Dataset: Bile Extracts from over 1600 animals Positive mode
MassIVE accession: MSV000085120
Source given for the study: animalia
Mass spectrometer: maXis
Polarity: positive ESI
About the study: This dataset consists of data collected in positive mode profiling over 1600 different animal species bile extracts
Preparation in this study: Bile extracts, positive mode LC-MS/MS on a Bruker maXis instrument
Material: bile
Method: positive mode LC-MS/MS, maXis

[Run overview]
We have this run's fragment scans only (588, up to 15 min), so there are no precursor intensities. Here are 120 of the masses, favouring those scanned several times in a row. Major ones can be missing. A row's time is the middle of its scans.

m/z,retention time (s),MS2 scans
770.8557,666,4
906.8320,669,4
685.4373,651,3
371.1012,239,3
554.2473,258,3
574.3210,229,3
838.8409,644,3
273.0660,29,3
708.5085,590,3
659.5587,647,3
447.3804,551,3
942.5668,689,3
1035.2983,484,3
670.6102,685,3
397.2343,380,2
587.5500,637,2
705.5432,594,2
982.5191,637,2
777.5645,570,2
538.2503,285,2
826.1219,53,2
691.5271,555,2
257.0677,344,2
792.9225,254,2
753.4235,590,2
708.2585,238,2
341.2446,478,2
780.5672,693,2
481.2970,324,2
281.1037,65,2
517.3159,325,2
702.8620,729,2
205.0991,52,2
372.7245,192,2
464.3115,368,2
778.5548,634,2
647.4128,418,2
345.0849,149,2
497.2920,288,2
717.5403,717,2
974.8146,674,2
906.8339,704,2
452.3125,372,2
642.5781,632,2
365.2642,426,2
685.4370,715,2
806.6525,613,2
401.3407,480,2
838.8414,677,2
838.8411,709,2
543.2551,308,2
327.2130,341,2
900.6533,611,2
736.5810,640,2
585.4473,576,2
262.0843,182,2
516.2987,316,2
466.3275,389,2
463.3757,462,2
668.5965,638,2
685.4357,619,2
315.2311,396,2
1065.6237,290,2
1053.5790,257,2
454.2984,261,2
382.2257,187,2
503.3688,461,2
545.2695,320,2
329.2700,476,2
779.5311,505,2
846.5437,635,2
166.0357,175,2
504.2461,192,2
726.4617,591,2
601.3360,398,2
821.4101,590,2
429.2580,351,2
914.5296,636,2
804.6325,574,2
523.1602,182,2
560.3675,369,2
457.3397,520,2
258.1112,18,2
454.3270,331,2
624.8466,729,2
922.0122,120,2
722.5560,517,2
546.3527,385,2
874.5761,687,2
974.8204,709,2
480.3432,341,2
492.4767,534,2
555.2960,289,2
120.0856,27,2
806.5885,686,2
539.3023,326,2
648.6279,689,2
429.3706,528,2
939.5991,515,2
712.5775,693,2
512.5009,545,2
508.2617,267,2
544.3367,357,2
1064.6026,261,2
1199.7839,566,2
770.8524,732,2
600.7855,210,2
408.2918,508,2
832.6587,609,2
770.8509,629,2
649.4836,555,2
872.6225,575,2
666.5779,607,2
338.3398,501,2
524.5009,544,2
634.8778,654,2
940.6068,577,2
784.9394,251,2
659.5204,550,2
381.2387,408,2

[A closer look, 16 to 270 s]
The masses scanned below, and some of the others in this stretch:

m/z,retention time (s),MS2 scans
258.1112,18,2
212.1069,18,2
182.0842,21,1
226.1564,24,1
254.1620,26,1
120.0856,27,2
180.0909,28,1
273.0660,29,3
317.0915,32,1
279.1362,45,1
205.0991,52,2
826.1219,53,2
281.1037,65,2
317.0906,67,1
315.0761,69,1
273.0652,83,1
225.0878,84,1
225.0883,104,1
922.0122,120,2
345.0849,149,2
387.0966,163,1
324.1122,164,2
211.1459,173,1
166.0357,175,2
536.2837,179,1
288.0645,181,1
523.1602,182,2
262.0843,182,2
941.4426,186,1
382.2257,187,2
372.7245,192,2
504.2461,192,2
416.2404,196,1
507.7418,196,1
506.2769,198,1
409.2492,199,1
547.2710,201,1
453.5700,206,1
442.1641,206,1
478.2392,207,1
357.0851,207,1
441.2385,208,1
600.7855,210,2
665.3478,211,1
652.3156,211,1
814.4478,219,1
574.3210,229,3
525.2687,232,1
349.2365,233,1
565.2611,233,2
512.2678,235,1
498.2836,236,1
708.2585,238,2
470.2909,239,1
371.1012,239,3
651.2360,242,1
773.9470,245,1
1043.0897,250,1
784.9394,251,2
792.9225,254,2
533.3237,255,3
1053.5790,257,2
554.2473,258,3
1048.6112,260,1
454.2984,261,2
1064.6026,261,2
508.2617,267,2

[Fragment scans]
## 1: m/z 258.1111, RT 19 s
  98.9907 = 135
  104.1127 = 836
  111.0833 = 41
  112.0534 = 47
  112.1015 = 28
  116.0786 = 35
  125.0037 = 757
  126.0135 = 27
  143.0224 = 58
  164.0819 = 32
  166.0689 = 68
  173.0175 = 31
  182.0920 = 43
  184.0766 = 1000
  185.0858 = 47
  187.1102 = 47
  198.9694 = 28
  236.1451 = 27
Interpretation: Composition C8H21NO6P+; not identified further. A better scan would help confirm this. Some main peaks are unassigned, so the spectrum may be mixed.

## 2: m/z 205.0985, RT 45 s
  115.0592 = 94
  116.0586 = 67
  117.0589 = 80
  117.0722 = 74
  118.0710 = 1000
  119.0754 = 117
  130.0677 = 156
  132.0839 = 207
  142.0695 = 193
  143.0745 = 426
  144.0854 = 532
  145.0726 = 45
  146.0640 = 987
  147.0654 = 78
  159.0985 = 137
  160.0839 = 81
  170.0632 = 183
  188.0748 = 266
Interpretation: Ion C11H13N2O2+, likely [M+H]+ of C11H12N2O2; structure open. Some main peaks are unassigned, so the spectrum may be mixed.

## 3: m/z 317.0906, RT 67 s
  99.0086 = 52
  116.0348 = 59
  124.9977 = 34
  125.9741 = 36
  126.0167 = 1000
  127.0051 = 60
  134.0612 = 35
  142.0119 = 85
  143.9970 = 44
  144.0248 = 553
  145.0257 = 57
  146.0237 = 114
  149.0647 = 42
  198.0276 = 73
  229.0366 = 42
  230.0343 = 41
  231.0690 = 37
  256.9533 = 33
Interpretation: Low-mass fragments fit 142.0119 C5H4NO4+, 99.0086 C4H3O3+.

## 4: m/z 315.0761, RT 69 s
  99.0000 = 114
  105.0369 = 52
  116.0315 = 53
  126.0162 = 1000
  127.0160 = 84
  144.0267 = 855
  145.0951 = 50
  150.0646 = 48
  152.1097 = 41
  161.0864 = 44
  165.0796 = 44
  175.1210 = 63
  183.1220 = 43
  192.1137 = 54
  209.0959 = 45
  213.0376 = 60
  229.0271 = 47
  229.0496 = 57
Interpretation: Tentative formulas, best first: C11H15N4O5S+ 0.17.

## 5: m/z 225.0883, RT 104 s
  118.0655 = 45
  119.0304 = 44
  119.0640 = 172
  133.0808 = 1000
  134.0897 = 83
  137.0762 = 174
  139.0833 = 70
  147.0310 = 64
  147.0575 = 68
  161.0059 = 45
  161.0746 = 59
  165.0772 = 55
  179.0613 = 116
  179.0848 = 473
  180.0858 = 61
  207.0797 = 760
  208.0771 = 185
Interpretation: Tentative formulas, best first: C7H17N2O4S+ 0.39.

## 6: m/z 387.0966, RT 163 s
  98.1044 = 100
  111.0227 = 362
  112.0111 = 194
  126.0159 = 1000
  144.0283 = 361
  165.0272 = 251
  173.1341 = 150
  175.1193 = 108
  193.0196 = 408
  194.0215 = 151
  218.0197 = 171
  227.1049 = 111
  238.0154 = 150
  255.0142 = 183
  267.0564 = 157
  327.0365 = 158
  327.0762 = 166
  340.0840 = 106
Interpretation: Tentative formulas, best first: C14H19N4O7S+ 0.10. Neutral losses: C2H4O2 to 327.0762.

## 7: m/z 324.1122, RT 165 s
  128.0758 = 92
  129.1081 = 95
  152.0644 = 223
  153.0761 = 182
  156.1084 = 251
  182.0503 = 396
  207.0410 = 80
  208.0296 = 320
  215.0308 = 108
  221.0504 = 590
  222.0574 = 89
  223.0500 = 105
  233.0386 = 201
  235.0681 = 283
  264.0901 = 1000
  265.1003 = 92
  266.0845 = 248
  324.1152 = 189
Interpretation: Neutral losses: C2H4O2 to 264.0901.

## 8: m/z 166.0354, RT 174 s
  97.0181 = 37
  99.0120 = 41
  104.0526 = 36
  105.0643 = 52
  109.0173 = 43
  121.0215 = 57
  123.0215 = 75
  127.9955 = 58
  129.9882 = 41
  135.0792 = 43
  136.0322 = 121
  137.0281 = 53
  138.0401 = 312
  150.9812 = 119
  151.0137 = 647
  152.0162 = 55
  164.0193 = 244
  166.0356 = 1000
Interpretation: Tentative formulas, best first: C5H4N5O2+ 0.57. If right, neutral C5H3N5O2, [M+H]+. Neutral losses: CO to 138.0401.

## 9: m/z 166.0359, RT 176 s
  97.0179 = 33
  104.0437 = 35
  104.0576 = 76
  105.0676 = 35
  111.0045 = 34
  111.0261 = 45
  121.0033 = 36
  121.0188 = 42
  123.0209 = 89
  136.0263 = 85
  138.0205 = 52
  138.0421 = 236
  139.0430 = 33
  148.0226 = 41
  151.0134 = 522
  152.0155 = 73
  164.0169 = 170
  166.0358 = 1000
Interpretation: Neutral losses: CO to 138.0421, CH2O to 136.0263.

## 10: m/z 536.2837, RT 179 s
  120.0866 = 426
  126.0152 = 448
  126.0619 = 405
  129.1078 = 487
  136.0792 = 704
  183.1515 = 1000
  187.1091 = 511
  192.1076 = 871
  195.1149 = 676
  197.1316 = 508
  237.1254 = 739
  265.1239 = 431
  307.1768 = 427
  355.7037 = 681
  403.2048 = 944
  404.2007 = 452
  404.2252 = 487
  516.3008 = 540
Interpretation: Unknown.

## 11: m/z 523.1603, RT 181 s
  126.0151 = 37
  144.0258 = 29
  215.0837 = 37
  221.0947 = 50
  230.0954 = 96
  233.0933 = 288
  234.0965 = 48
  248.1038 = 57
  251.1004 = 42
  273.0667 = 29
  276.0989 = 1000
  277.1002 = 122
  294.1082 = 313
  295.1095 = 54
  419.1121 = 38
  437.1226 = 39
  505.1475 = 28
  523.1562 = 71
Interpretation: Tentative formulas, best first: C29H23N4O6+ 0.12.

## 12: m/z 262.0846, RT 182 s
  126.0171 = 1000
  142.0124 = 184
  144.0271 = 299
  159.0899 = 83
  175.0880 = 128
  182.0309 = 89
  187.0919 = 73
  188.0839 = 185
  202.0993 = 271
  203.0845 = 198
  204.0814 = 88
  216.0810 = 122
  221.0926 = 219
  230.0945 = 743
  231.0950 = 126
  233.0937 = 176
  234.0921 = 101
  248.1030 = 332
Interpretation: Neutral losses: CH2O2 to 216.0810, C2H2O3 to 188.0839. Low-mass fragments fit 142.0124 C5H4NO4+.

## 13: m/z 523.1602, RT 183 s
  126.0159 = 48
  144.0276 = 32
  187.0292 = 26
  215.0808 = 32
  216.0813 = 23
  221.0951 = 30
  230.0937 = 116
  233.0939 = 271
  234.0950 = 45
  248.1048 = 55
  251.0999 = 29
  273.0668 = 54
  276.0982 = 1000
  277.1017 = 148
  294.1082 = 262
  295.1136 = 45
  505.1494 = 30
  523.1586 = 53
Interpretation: Tentative formulas, best first: C29H23N4O6+ 0.14.

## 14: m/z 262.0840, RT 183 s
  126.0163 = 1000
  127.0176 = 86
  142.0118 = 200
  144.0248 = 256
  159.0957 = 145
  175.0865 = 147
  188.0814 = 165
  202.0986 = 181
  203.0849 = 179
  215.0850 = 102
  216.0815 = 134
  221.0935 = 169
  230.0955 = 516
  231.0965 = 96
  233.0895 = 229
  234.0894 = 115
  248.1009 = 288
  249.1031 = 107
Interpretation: Neutral losses: CO to 234.0894. Low-mass fragments fit 142.0118 C5H4NO4+.

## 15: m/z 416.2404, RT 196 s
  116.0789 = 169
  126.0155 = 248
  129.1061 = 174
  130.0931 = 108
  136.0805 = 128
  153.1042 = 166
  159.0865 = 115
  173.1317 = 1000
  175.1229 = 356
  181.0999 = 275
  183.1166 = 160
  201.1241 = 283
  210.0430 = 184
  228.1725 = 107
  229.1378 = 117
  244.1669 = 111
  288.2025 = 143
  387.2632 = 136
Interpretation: Not annotated.

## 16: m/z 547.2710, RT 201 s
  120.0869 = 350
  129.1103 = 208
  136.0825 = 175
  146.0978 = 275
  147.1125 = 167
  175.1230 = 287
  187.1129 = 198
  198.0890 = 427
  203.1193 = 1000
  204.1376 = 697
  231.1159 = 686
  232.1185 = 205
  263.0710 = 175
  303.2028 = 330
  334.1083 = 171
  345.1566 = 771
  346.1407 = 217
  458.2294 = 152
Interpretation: No annotation.

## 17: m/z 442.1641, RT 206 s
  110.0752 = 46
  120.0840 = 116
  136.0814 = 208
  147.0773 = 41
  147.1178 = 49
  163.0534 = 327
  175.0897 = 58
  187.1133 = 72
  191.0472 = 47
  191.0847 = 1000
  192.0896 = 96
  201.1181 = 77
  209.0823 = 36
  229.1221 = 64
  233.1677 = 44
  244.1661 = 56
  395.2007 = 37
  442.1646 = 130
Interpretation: Fragments: 187.1133 C13H15O+, 175.0897 C9H16ClO+, 147.1178 C11H15+. Tentative composition C22H25ClN5O3+. Confidence 0.59.
Possible structures for C22H24ClN5O3 [M+H]+ (probability):
- 34% O=c1[nH]c2cc(O)ccc2n1CCCN1CCC(n2c(=O)[nH]c3cc(Cl)ccc32)CC1
- 12% O=c1[nH]c2cccc(O)c2n1CCCN1CCC(n2c(=O)[nH]c3cc(Cl)ccc32)CC1
- 9% O=c1[nH]c2ccc(O)cc2n1CCCN1CCC(n2c(=O)[nH]c3cc(Cl)ccc32)CC1
- 45% not listed

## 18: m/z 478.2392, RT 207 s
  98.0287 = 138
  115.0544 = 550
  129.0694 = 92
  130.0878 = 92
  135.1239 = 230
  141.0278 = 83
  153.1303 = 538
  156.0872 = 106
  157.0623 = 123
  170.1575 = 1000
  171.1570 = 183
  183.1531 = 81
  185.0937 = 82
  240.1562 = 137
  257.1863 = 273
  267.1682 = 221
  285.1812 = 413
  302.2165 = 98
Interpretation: Low-mass fragments fit 141.0278 C5H5N2O3+, 115.0544 C9H7+.

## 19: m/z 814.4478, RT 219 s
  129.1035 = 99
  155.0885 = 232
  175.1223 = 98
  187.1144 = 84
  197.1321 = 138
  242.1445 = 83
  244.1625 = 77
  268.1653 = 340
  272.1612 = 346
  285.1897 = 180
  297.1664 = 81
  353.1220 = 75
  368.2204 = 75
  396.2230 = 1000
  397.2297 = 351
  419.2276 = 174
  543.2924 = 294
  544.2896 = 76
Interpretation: Low-mass fragments fit 129.1035 C6H13N2O+.

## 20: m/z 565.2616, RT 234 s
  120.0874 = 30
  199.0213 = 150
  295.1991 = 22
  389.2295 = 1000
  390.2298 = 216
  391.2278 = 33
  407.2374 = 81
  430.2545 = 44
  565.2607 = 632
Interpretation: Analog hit: Cholic acid glucuronide | CC(CCC(=O)O)C1CCC2C3C(O)CC4CC(OC5OC(C(=O)O)C(O)C(O)C5O)CCC4(C)C3CC(O)C12C | [M+Na]+ | delta -42.0470 | -C3H6. Likely C27H42O11, observed as [M+Na]+. The formula is firmer than the structure.

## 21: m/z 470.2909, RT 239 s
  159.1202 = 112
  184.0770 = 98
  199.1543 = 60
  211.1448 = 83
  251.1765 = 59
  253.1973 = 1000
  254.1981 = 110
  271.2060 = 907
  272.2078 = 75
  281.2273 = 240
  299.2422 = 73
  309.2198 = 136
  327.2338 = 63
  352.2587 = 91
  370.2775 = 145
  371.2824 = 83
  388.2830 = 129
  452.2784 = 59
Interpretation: Fragment formulas: 388.2830 C24H38NO3+, 370.2775 C24H36NO2+, 309.2198 C22H29O+, 281.2273 C21H29+, 271.2060 C19H27O+, 253.1973 C19H25+. Ion C28H40NO5+, likely [M+NH4]+ of C28H36O5; structure open. Confidence 0.76.
Possible structures for C28H36O5 [M+NH4]+ (probability):
- 5% CC(=O)OC1CCC2(C)C(=CC(O)C3C2CCC2(C)C(OC(=O)c4ccccc4)CCC32)C1
- 5% CC(=O)OC1CCC2(C)C(CC(=O)C3C2CCC2(C)C(OC(=O)c4ccccc4)CCC32)C1
- 90% not listed

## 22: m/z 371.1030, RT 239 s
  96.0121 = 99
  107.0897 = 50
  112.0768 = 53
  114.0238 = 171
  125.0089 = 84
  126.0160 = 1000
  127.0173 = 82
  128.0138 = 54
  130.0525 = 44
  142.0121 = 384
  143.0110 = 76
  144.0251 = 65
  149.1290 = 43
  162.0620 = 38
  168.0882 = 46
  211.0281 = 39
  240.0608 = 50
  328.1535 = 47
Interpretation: Low-mass fragments fit 142.0121 C5H4NO4+, 112.0768 C6H10NO+.

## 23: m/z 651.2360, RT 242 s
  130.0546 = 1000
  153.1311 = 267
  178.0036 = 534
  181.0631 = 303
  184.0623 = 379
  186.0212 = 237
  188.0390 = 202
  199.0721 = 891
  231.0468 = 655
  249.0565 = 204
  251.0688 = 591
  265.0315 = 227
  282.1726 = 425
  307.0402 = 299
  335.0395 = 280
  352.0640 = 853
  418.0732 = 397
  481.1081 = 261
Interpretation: Tentative formulas, best first: C34H39N2O9S+ 0.11.

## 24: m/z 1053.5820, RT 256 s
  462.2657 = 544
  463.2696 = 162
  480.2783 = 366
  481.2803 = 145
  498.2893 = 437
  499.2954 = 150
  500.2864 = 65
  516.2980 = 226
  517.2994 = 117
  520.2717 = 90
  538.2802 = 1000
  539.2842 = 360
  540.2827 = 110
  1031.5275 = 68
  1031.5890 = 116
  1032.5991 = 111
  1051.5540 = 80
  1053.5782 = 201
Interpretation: Composition C52H90N2NaO14S2+; not identified further. Confidence 1.00. Likely class: Steroids and steroid derivatives.

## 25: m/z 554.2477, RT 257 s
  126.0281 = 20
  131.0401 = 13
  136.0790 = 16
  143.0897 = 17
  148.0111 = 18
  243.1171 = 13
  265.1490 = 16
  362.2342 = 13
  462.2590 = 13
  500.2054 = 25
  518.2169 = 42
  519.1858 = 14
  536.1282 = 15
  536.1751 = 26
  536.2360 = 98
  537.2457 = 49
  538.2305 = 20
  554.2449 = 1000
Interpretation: Tentative formulas, best first: C31H35F3N3OS+ 0.36. Neutral losses: H2O to 536.2360.

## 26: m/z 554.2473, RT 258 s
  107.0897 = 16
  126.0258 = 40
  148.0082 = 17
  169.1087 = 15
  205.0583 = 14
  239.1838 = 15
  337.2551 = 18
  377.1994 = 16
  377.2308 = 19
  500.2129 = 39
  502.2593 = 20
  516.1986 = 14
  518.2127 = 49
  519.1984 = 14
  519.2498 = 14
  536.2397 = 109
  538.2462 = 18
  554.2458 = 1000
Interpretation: Neutral losses: H2O to 536.2397, 3 H2O to 500.2129.

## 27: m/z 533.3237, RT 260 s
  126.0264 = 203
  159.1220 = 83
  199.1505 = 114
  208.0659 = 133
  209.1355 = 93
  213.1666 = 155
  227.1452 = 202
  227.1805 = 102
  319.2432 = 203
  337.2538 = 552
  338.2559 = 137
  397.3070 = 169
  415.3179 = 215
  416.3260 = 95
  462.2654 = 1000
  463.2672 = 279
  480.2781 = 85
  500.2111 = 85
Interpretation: Assigned ions: 462.2654 C26H40NO4S+, 227.1452 C13H23OS+. Level 3: C26H45NO7S | [M+NH4]+ | Taurocholic acid or isomer | C1C2C(C(O)CC3CC(O)CCC32C)C2CCC(C(C)CCC(=O)NCCS(=O)(=O)O)C2(C)C1O. (Steroids and steroid derivatives)

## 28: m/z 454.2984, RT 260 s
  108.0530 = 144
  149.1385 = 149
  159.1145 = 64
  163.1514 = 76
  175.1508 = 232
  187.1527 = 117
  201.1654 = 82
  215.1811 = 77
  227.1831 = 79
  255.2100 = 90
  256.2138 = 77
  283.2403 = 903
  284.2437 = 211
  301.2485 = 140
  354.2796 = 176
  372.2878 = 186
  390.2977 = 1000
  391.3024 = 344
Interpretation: Low-mass fragments fit 149.1385 C5H17N4O+.

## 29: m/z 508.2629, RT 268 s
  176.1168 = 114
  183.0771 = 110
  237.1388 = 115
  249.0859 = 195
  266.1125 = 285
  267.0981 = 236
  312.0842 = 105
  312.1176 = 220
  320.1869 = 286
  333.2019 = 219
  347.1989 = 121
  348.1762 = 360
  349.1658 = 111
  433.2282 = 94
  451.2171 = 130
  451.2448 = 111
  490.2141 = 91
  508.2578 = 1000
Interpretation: Tentative formulas, best first: C25H38N3O8+ 0.26. Neutral losses: C2H5NO2 to 433.2282.

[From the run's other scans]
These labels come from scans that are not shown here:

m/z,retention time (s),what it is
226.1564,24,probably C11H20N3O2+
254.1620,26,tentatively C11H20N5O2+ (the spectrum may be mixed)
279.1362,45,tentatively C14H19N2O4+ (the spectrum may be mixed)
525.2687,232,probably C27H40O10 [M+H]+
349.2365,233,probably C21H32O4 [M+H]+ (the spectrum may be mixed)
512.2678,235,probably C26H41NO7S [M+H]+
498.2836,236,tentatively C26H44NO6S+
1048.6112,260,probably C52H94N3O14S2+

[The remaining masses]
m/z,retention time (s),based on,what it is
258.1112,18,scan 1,probably C8H21NO6P+ (the spectrum may be mixed)
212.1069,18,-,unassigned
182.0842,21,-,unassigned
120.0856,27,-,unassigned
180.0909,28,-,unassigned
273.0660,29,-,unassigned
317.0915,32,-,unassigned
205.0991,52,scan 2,probably C11H12N2O2 [M+H]+ (the spectrum may be mixed)
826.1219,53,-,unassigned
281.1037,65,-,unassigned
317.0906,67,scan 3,unassigned
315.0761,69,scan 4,unassigned
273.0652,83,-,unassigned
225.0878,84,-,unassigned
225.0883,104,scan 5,unassigned
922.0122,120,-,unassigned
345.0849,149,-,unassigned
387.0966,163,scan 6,unassigned
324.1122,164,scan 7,unassigned
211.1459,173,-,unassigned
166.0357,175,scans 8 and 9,unassigned
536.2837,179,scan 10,unassigned
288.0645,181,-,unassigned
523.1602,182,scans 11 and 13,unassigned
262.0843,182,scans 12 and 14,unassigned
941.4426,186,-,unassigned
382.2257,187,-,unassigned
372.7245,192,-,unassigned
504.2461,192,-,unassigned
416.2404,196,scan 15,unassigned
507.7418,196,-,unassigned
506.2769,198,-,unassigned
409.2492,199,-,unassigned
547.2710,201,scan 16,unassigned
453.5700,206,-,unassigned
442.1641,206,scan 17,tentatively C22H25ClN5O3+
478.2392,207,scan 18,unassigned
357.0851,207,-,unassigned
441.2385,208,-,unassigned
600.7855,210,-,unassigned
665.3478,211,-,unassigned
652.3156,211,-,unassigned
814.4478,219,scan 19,unassigned
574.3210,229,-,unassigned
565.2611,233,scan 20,probably C27H42O11 [M+Na]+
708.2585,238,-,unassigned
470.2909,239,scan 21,probably C28H36O5 [M+NH4]+
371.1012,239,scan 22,unassigned
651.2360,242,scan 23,unassigned
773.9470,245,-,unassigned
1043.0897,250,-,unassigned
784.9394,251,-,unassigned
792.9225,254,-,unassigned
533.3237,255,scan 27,"tentatively Taurocholic acid or an isomer, C26H45NO7S [M+NH4]+"
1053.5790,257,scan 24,C52H90N2NaO14S2+
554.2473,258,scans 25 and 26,unassigned
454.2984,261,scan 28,unassigned
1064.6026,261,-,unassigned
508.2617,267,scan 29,unassigned